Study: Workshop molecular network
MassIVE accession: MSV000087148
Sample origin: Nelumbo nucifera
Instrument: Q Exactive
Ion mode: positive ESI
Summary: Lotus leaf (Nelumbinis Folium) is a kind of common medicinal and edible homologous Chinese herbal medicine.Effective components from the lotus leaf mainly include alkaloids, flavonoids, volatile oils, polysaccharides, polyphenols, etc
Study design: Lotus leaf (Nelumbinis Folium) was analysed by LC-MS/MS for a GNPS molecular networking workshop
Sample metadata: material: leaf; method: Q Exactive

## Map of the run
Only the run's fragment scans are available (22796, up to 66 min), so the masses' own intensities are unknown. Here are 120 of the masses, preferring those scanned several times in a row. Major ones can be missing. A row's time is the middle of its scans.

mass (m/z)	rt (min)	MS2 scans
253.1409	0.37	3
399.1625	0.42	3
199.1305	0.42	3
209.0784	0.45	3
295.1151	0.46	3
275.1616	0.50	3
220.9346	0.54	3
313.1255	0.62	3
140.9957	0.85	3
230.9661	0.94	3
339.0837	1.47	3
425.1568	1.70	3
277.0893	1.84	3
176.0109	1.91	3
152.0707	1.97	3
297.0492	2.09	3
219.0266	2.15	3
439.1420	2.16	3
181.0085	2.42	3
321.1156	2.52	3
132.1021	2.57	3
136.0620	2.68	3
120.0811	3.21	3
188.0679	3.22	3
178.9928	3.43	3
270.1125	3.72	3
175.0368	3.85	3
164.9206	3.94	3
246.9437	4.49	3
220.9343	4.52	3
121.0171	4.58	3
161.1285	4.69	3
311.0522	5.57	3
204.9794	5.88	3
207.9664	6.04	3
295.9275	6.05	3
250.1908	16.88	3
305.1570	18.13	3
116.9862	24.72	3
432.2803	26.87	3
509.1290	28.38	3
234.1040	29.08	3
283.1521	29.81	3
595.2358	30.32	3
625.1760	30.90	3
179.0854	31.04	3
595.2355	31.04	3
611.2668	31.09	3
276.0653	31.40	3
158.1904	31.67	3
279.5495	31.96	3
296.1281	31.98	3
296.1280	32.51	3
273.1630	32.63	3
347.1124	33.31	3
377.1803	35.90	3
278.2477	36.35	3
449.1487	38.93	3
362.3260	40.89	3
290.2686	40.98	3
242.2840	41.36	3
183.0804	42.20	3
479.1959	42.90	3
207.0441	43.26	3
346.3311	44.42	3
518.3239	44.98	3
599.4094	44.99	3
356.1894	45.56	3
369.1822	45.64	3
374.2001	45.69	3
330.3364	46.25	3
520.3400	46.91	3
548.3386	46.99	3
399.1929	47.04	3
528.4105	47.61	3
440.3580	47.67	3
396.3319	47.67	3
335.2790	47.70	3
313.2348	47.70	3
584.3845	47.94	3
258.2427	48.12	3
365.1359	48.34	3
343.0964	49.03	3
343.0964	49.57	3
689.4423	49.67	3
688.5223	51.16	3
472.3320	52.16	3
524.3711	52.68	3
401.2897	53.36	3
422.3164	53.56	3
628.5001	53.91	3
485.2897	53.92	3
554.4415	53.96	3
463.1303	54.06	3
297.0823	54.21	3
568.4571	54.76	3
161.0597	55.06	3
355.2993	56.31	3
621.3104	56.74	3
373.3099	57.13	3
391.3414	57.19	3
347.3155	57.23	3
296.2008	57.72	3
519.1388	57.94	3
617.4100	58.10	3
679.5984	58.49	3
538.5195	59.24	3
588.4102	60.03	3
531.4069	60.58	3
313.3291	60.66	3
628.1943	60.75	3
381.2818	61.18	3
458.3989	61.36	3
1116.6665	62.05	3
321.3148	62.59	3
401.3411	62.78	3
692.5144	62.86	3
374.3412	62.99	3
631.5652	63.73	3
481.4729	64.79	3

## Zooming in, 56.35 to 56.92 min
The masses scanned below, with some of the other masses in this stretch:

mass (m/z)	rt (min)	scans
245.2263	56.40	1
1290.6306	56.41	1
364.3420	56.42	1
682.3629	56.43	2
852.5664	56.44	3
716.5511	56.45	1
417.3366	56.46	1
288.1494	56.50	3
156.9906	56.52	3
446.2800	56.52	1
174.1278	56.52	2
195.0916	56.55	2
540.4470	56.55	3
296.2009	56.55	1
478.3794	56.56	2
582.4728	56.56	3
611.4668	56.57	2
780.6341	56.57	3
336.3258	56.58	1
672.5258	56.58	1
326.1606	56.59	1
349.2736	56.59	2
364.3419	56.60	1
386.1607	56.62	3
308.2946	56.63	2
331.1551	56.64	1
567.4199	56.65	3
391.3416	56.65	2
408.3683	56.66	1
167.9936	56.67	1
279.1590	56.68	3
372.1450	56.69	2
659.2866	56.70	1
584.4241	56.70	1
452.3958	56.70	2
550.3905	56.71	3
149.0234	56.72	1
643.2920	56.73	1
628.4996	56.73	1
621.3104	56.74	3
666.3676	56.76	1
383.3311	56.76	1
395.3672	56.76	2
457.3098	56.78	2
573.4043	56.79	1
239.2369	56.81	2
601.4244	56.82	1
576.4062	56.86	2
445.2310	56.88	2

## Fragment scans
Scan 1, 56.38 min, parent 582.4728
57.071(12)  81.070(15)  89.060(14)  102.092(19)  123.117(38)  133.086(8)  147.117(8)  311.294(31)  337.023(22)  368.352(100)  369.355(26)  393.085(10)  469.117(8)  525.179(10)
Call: Best ion formula, uncertain: C34H64NO6+.
Peaks:
- 368.352 C23H46NO2+
- 311.294 C20H39O2+
- 147.117 C11H15+
- 123.117 C9H15+
- 81.070 C6H9+
- 57.071 C4H9+

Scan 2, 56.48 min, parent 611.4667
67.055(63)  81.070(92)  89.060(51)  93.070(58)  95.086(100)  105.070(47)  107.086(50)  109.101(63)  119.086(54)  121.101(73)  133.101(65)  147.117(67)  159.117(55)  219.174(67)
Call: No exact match. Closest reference: DG 36:6 ([M+H]+ 613.4827), shifted by -2.0157 (-H2). Likely C39H62O5, observed as [M+H]+. Suggests two fewer hydrogens (one more ring or double bond). The scaffold is a hypothesis.
Peaks:
- 159.117 C12H15+
- 147.117 C11H15+
- 133.101 C10H13+
- 121.101 C9H13+
- 119.086 C9H11+
- 109.101 C8H13+
- 107.086 C8H11+
- 105.070 C8H9+
- 95.086 C7H11+
- 93.070 C7H9+
- 81.070 C6H9+
- 67.055 C5H7+

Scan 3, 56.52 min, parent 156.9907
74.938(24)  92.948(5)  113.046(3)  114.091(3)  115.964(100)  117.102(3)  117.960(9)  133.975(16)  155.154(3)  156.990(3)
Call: Likely inorganic or metal-containing ion.

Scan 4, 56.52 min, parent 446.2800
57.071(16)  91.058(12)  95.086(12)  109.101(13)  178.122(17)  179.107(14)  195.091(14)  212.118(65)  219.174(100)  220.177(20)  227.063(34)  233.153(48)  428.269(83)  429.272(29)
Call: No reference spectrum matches. No formula scored well. Losses from the precursor: H2O to 428.269. By mass alone: 109.101 C8H13+, 95.086 C7H11+.

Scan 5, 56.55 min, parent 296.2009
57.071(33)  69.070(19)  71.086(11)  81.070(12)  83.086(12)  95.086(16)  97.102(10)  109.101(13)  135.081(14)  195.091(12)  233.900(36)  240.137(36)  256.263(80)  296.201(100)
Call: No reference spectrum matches. No formula scored well. Losses from the precursor: C4H8 to 240.137. By mass alone: 135.081 C9H11O+, 109.101 C8H13+, 97.102 C7H13+, 95.086 C7H11+, 83.086 C6H11+, 81.070 C6H9+.

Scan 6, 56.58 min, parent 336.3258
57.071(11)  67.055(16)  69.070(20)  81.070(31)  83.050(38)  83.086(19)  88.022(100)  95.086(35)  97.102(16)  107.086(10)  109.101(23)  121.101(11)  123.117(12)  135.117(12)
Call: Composition C22H42NO+; not identified further.
Peaks:
- 135.117 C10H15+
- 123.117 C9H15+
- 121.101 C9H13+
- 109.101 C8H13+
- 107.086 C8H11+
- 97.102 C7H13+
- 95.086 C7H11+
- 83.086 C6H11+
- 83.050 C5H7O+
- 81.070 C6H9+
- 69.070 C5H9+
- 67.055 C5H7+
- 57.071 C4H9+

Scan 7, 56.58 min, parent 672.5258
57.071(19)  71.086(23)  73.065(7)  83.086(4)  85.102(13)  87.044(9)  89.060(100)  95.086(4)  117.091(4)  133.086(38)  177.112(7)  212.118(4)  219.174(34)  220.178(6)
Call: Best ion formula, uncertain: C34H74NO11+. This spectrum alone may not be enough to confirm it.
Chance of each structure for C34H70O11 [M+NH4]+:
- CCCCCCCCCCOCC(C)OCC(C)OCC(C)OCC(C)OCCOCCOCCOCCOCCOCCO (in silico) (0.10)
- none of these (0.90)
Peaks:
- 219.174 C15H23O+
- 177.112 C8H17O4+
- 133.086 C6H13O3+
- 117.091 C6H13O2+
- 95.086 C7H11+
- 89.060 C4H9O2+
- 87.044 C4H7O2+
- 85.102 C6H13+
- 83.086 C6H11+
- 73.065 C4H9O+
- 71.086 C5H11+
- 57.071 C4H9+

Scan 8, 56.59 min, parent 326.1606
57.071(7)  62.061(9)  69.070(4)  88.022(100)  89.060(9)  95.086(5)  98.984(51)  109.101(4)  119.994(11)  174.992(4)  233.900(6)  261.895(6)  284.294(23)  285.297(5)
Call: [M+H]+ of C17H27NOS2; a weak lead is CN(C)C(=S)Sc1cc(C(C)(C)C)c(O)c(C(C)(C)C)c1 or something close to it.
Chance of each structure for C17H27NOS2 [M+H]+:
- CN(C)C(=S)Sc1cc(C(C)(C)C)c(O)c(C(C)(C)C)c1 (0.28)
- none of these (0.72)
Peaks:
- 119.994 C3H6NS2+
- 109.101 C8H13+
- 95.086 C7H11+
- 88.022 C3H6NS+
- 62.061 C2H8NO+
- 57.071 C4H9+

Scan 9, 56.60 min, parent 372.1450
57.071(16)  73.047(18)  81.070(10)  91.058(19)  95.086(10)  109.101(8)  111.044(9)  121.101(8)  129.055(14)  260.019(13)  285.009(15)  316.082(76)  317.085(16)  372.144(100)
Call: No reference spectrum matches. Formula candidates: C20H22NO6+ 0.08. Losses from the precursor: C4H8 to 316.082. By mass alone: 129.055 C6H9O3+, 121.101 C9H13+, 111.044 C6H7O2+, 109.101 C8H13+, 95.086 C7H11+, 81.070 C6H9+.

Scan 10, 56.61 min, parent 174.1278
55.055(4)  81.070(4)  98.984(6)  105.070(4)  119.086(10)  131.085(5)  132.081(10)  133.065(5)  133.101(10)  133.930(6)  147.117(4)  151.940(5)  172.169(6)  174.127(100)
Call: Composition C12H16N+; not identified further.
Peaks:
- 174.127 precursor
- 147.117 C11H15+ (loss of HCN)
- 133.101 C10H13+ (loss of C2H3N)
- 132.081 C9H10N+ (loss of C3H6)
- 131.085 C10H11+ (loss of C2H5N)
- 119.086 C9H11+ (loss of C3H5N)
- 105.070 C8H9+ (loss of C4H7N)
- 81.070 C6H9+ (loss of C6H7N)
- 55.055 C4H7+

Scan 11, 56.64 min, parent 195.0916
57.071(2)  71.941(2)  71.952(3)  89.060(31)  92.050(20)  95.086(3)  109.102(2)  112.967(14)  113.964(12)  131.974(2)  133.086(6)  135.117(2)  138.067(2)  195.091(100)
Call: Best ion formula, uncertain: C13H11N2+. May be an in-source fragment.

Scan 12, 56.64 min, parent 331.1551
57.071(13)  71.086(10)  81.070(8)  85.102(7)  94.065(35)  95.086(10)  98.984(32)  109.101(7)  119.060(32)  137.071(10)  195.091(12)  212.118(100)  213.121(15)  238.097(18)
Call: Best ion formula, uncertain: C20H19N4O+. Class: Benzene and substituted derivatives.
Chance of each structure for C20H18N4O [M+H]+:
- 1-(N,N'-diphenylcarbamimidoyl)-3-phenylurea, O=C(NC(=Nc1ccccc1)Nc1ccccc1)Nc1ccccc1 (0.34)
- none of these (0.66)
Peaks:
- 238.097 C14H12N3O+ (loss of C6H7N)
- 212.118 C13H14N3+
- 195.091 C13H11N2+
- 137.071 C7H9N2O+
- 119.060 C7H7N2+
- 109.101 C8H13+
- 95.086 C7H11+
- 94.065 C6H8N+
- 81.070 C6H9+
- 71.086 C5H11+
- 57.071 C4H9+

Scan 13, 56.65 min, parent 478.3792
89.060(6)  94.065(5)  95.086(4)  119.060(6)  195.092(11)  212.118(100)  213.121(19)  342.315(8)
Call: Ion C31H48N3O+, likely [M+H]+ of C31H47N3O; structure open.
Chance of each structure for C31H47N3O [M+H]+:
- CCCCCCCCCCCCCCCCCC(=O)NC(=Nc1ccccc1)Nc1ccccc1 (in silico) (0.20)
- none of these (0.80)
Peaks:
- 212.118 C13H14N3+
- 195.092 C13H11N2+
- 119.060 C7H7N2+
- 94.065 C6H8N+

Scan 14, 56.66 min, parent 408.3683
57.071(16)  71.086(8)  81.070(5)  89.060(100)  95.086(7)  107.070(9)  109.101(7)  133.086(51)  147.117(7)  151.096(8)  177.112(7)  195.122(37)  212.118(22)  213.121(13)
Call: [M+NH4]+ of C22H46O5; a weak lead is 2-[2-[2-(2-tetradecoxyethoxy)ethoxy]ethoxy]ethanol, CCCCCCCCCCCCCCOCCOCCOCCOCCO or something close to it.
Peaks:
- 195.122 C8H19O5+
- 151.096 C6H15O4+
- 147.117 C11H15+
- 109.101 C8H13+
- 107.070 C4H11O3+
- 95.086 C7H11+
- 81.070 C6H9+
- 71.086 C5H11+
- 57.071 C4H9+

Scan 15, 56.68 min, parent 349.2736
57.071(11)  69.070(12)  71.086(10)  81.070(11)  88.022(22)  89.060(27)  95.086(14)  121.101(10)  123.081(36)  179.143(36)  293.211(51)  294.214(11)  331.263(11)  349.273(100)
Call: Composition C22H37O3+; not identified further.
Peaks:
- 349.273 precursor
- 331.263 C22H35O2+ (loss of H2O)
- 293.211 C18H29O3+ (loss of C4H8)
- 179.143 C12H19O+
- 123.081 C8H11O+
- 121.101 C9H13+
- 95.086 C7H11+
- 81.070 C6H9+
- 71.086 C5H11+
- 69.070 C5H9+
- 57.071 C4H9+

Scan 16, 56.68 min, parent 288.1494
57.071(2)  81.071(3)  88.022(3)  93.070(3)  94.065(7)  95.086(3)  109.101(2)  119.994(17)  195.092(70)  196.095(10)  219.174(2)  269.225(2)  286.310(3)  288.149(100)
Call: [M+H]+ of C19H17N3; a weak lead is Triphenylguanidine, c1ccc(N=C(Nc2ccccc2)Nc2ccccc2)cc1 or something close to it. Class: Benzene and substituted derivatives.
Chance of each structure for C19H17N3 [M+H]+:
- Triphenylguanidine, c1ccc(N=C(Nc2ccccc2)Nc2ccccc2)cc1 (0.45)
- C.I. Basic Red 9, N=C1C=CC(=C(c2ccc(N)cc2)c2ccc(N)cc2)C=C1 (0.03)
- none of these (0.52)
Peaks:
- 288.149 precursor
- 195.092 C13H11N2+ (loss of C6H7N)
- 95.086 C7H11+
- 94.065 C6H8N+
- 81.071 C6H9+

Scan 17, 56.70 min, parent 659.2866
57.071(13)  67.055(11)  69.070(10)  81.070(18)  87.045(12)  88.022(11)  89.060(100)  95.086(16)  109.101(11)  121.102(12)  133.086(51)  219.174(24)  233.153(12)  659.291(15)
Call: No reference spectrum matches. No formula scored well. By mass alone: 133.086 C6H13O3+, 121.102 C9H13+, 109.101 C8H13+, 95.086 C7H11+, 89.060 C4H9O2+, 87.045 C4H7O2+, 81.070 C6H9+, 69.070 C5H9+. Possible markers: 133.086 (polyethylene glycol unit), 89.060 (polyethylene glycol unit).

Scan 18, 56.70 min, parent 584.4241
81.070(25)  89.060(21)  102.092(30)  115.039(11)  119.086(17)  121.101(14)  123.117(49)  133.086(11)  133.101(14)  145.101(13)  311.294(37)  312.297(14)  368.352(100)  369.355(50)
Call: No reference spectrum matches. No formula scored well. By mass alone: 145.101 C11H13+, 133.101 C10H13+, 133.086 C6H13O3+, 123.117 C9H15+, 121.101 C9H13+, 119.086 C9H11+, 115.039 C5H7O3+, 102.092 C5H12NO+, 89.060 C4H9O2+, 81.070 C6H9+. Possible markers: 89.060 (polyethylene glycol unit).

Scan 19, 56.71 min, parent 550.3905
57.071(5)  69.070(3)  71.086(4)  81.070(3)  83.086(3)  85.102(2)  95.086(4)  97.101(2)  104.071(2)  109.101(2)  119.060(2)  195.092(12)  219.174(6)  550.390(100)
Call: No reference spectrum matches. No formula scored well. By mass alone: 119.060 C7H7N2+, 109.101 C8H13+, 104.071 C4H10NO2+, 97.101 C7H13+, 95.086 C7H11+, 85.102 C6H13+, 83.086 C6H11+, 81.070 C6H9+, 71.086 C5H11+.

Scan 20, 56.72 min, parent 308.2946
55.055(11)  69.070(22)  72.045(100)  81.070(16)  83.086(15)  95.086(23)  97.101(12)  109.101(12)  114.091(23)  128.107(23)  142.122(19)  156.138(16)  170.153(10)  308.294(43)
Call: A weak lead: FA 18:2 amide of dimethylamine, C20H37NO, [M+H]+.
Peaks:
- 308.294 precursor
- 170.153 C10H20NO+
- 156.138 C9H18NO+
- 142.122 C8H16NO+
- 128.107 C7H14NO+
- 114.091 C6H12NO+
- 109.101 C8H13+
- 97.101 C7H13+
- 95.086 C7H11+
- 83.086 C6H11+
- 81.070 C6H9+
- 72.045 C3H6NO+
- 69.070 C5H9+
- 55.055 C4H7+

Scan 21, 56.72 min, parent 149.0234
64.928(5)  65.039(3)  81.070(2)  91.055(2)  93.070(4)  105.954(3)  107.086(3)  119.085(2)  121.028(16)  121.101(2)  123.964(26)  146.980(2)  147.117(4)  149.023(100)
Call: Best ion formula, uncertain: C8H5O3+. May be an in-source fragment.

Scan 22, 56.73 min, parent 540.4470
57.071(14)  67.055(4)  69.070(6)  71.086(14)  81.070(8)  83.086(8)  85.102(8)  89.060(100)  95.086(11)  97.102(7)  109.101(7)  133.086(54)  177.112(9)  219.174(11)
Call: Ion C28H62NO8+, likely [M+NH4]+ of C28H58O8; structure open. Class: Organooxygen compounds.
Chance of each structure for C28H58O8 [M+NH4]+:
- CCCCCCCCCCCCCCOCCOCCOCCOCCOCCOCCOCCO (0.20)
- CCCCCCCCCCCCC(C)OCCOCCOCCOCCOCCOCCOCCO (in silico) (0.08)
- none of these (0.72)
Peaks:
- 219.174 C15H23O+
- 109.101 C8H13+
- 97.102 C7H13+
- 95.086 C7H11+
- 85.102 C6H13+
- 83.086 C6H11+
- 81.070 C6H9+
- 71.086 C5H11+
- 69.070 C5H9+
- 67.055 C5H7+
- 57.071 C4H9+

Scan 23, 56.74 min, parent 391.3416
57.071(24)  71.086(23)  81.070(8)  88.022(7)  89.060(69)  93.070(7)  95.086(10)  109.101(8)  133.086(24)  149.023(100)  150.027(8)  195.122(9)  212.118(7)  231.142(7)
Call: Composition C22H47O5+; not identified further. Class: Organooxygen compounds.
Peaks:
- 195.122 C8H19O5+
- 109.101 C8H13+
- 95.086 C7H11+
- 93.070 C7H9+
- 81.070 C6H9+
- 71.086 C5H11+
- 57.071 C4H9+

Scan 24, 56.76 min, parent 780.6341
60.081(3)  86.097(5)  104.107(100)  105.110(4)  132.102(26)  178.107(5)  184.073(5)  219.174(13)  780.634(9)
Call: Ion C46H86NO8+, likely [M]+ of C46H86NO8; structure open. Class: Glycerolipids.
Peaks:
- 780.634 precursor
- 219.174 C15H23O+
- 178.107 C7H16NO4+
- 132.102 C6H14NO2+
- 104.107 C5H14NO+
- 86.097 C5H12N+

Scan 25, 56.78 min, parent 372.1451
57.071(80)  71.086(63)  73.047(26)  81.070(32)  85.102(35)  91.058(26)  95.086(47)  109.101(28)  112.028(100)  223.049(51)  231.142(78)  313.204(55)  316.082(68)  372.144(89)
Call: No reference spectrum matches. No formula scored well. Losses from the precursor: C4H8 to 316.082. By mass alone: 109.101 C8H13+, 95.086 C7H11+, 85.102 C6H13+, 81.070 C6H9+, 71.086 C5H11+.

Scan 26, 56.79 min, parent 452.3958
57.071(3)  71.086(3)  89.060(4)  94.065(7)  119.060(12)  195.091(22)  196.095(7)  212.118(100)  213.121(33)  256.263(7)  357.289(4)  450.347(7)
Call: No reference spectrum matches. No formula scored well. By mass alone: 119.060 C7H7N2+, 94.065 C6H8N+.

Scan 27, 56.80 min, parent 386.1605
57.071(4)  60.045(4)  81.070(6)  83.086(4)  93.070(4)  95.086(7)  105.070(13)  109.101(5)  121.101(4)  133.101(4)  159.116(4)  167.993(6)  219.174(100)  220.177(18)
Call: Best ion formula, uncertain: C22H28NOS2+.
Peaks:
- 219.174 C15H23O+
- 167.993 C7H6NS2+
- 159.116 C12H15+
- 109.101 C8H13+
- 105.070 C8H9+
- 95.086 C7H11+
- 83.086 C6H11+
- 81.070 C6H9+
- 60.045 C2H6NO+
- 57.071 C4H9+

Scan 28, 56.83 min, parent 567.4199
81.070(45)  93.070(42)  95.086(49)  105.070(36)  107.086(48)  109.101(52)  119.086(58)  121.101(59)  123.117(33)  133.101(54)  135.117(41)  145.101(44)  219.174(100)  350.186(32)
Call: Ion C40H55O2+, likely [M+H]+ of C40H54O2; structure open.
Peaks:
- 219.174 C15H23O+
- 145.101 C11H13+
- 135.117 C10H15+
- 133.101 C10H13+
- 123.117 C9H15+
- 121.101 C9H13+
- 119.086 C9H11+
- 109.101 C8H13+
- 107.086 C8H11+
- 105.070 C8H9+
- 95.086 C7H11+
- 93.070 C7H9+
- 81.070 C6H9+

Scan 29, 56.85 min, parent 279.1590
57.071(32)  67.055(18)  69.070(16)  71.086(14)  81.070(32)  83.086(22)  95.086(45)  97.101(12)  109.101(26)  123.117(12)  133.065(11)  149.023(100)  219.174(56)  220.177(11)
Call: Ion C16H23O4+, likely [M+H]+ of C16H22O4; structure open. Class: Benzene and substituted derivatives.
Peaks:
- 149.023 C8H5O3+
- 133.065 C9H9O+
- 123.117 C9H15+
- 109.101 C8H13+
- 97.101 C7H13+
- 95.086 C7H11+
- 83.086 C6H11+
- 81.070 C6H9+
- 71.086 C5H11+
- 69.070 C5H9+
- 67.055 C5H7+
- 57.071 C4H9+

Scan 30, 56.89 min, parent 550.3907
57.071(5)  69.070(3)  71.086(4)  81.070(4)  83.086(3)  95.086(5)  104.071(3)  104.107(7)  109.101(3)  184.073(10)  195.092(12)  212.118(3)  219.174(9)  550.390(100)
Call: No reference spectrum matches. No formula scored well. By mass alone: 109.101 C8H13+, 104.107 C5H14NO+, 104.071 C4H10NO2+, 95.086 C7H11+, 83.086 C6H11+, 81.070 C6H9+. Possible markers: 104.107 (choline).

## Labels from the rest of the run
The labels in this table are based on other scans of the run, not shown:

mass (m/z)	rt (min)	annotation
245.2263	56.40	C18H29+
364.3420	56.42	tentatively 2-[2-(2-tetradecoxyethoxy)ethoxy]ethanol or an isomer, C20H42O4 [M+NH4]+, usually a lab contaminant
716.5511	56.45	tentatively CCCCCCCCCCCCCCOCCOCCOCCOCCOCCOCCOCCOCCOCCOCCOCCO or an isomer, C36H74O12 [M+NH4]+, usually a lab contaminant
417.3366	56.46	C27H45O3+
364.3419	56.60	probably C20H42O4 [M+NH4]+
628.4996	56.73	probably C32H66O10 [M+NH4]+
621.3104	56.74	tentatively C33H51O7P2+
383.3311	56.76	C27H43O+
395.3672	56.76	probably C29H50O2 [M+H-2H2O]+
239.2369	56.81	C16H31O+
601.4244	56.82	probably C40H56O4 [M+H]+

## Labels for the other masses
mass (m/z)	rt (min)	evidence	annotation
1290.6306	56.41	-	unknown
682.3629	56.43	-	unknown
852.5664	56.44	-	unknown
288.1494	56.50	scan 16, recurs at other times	tentatively Triphenylguanidine or an isomer, C19H17N3 [M+H]+, usually a lab contaminant (perhaps background, or a peak's tail)
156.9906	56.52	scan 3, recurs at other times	probably an inorganic or metal-containing ion (perhaps background, or a peak's tail)
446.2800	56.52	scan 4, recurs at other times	unknown (perhaps background, or a peak's tail)
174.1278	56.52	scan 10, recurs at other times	C12H16N+ (perhaps background, or a peak's tail)
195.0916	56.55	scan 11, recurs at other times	tentatively C13H11N2+ (perhaps background, or a peak's tail)
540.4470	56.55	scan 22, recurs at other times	probably C28H58O8 [M+NH4]+ (perhaps background, or a peak's tail)
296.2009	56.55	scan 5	unknown
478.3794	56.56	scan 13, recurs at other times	probably C31H47N3O [M+H]+ (perhaps background, or a peak's tail)
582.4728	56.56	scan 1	tentatively C34H64NO6+
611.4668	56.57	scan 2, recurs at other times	probably C39H62O5 [M+H]+ (perhaps background, or a peak's tail)
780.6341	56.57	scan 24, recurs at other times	probably C46H86NO8 [M]+ (perhaps background, or a peak's tail)
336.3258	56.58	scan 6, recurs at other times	C22H42NO+ (perhaps background, or a peak's tail)
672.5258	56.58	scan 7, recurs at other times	tentatively C34H74NO11+ (perhaps background, or a peak's tail)
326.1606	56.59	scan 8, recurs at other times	tentatively CN(C)C(=S)Sc1cc(C(C)(C)C)c(O)c(C(C)(C)C)c1 or an isomer, C17H27NOS2 [M+H]+ (perhaps background, or a peak's tail)
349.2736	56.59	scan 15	C22H37O3+
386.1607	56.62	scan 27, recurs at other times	tentatively C22H28NOS2+ (perhaps background, or a peak's tail)
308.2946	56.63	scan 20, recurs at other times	tentatively FA 18:2 amide of dimethylamine, C20H37NO [M+H]+ (perhaps background, or a peak's tail)
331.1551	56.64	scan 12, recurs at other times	tentatively C20H19N4O+ (perhaps background, or a peak's tail)
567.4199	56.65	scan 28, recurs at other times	probably C40H54O2 [M+H]+ (perhaps background, or a peak's tail)
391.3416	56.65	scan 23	C22H47O5+
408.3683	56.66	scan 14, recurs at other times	tentatively 2-[2-[2-(2-tetradecoxyethoxy)ethoxy]ethoxy]ethanol or an isomer, C22H46O5 [M+NH4]+, usually a lab contaminant (perhaps background, or a peak's tail)
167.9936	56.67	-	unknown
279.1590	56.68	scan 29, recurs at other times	probably C16H22O4 [M+H]+ (perhaps background, or a peak's tail)
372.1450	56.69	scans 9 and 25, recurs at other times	unknown (perhaps background, or a peak's tail)
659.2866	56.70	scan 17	unknown
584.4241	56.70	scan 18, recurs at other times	unknown (perhaps background, or a peak's tail)
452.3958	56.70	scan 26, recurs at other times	unknown (perhaps background, or a peak's tail)
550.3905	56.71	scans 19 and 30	unknown
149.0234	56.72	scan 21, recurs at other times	tentatively C8H5O3+ (perhaps background, or a peak's tail)
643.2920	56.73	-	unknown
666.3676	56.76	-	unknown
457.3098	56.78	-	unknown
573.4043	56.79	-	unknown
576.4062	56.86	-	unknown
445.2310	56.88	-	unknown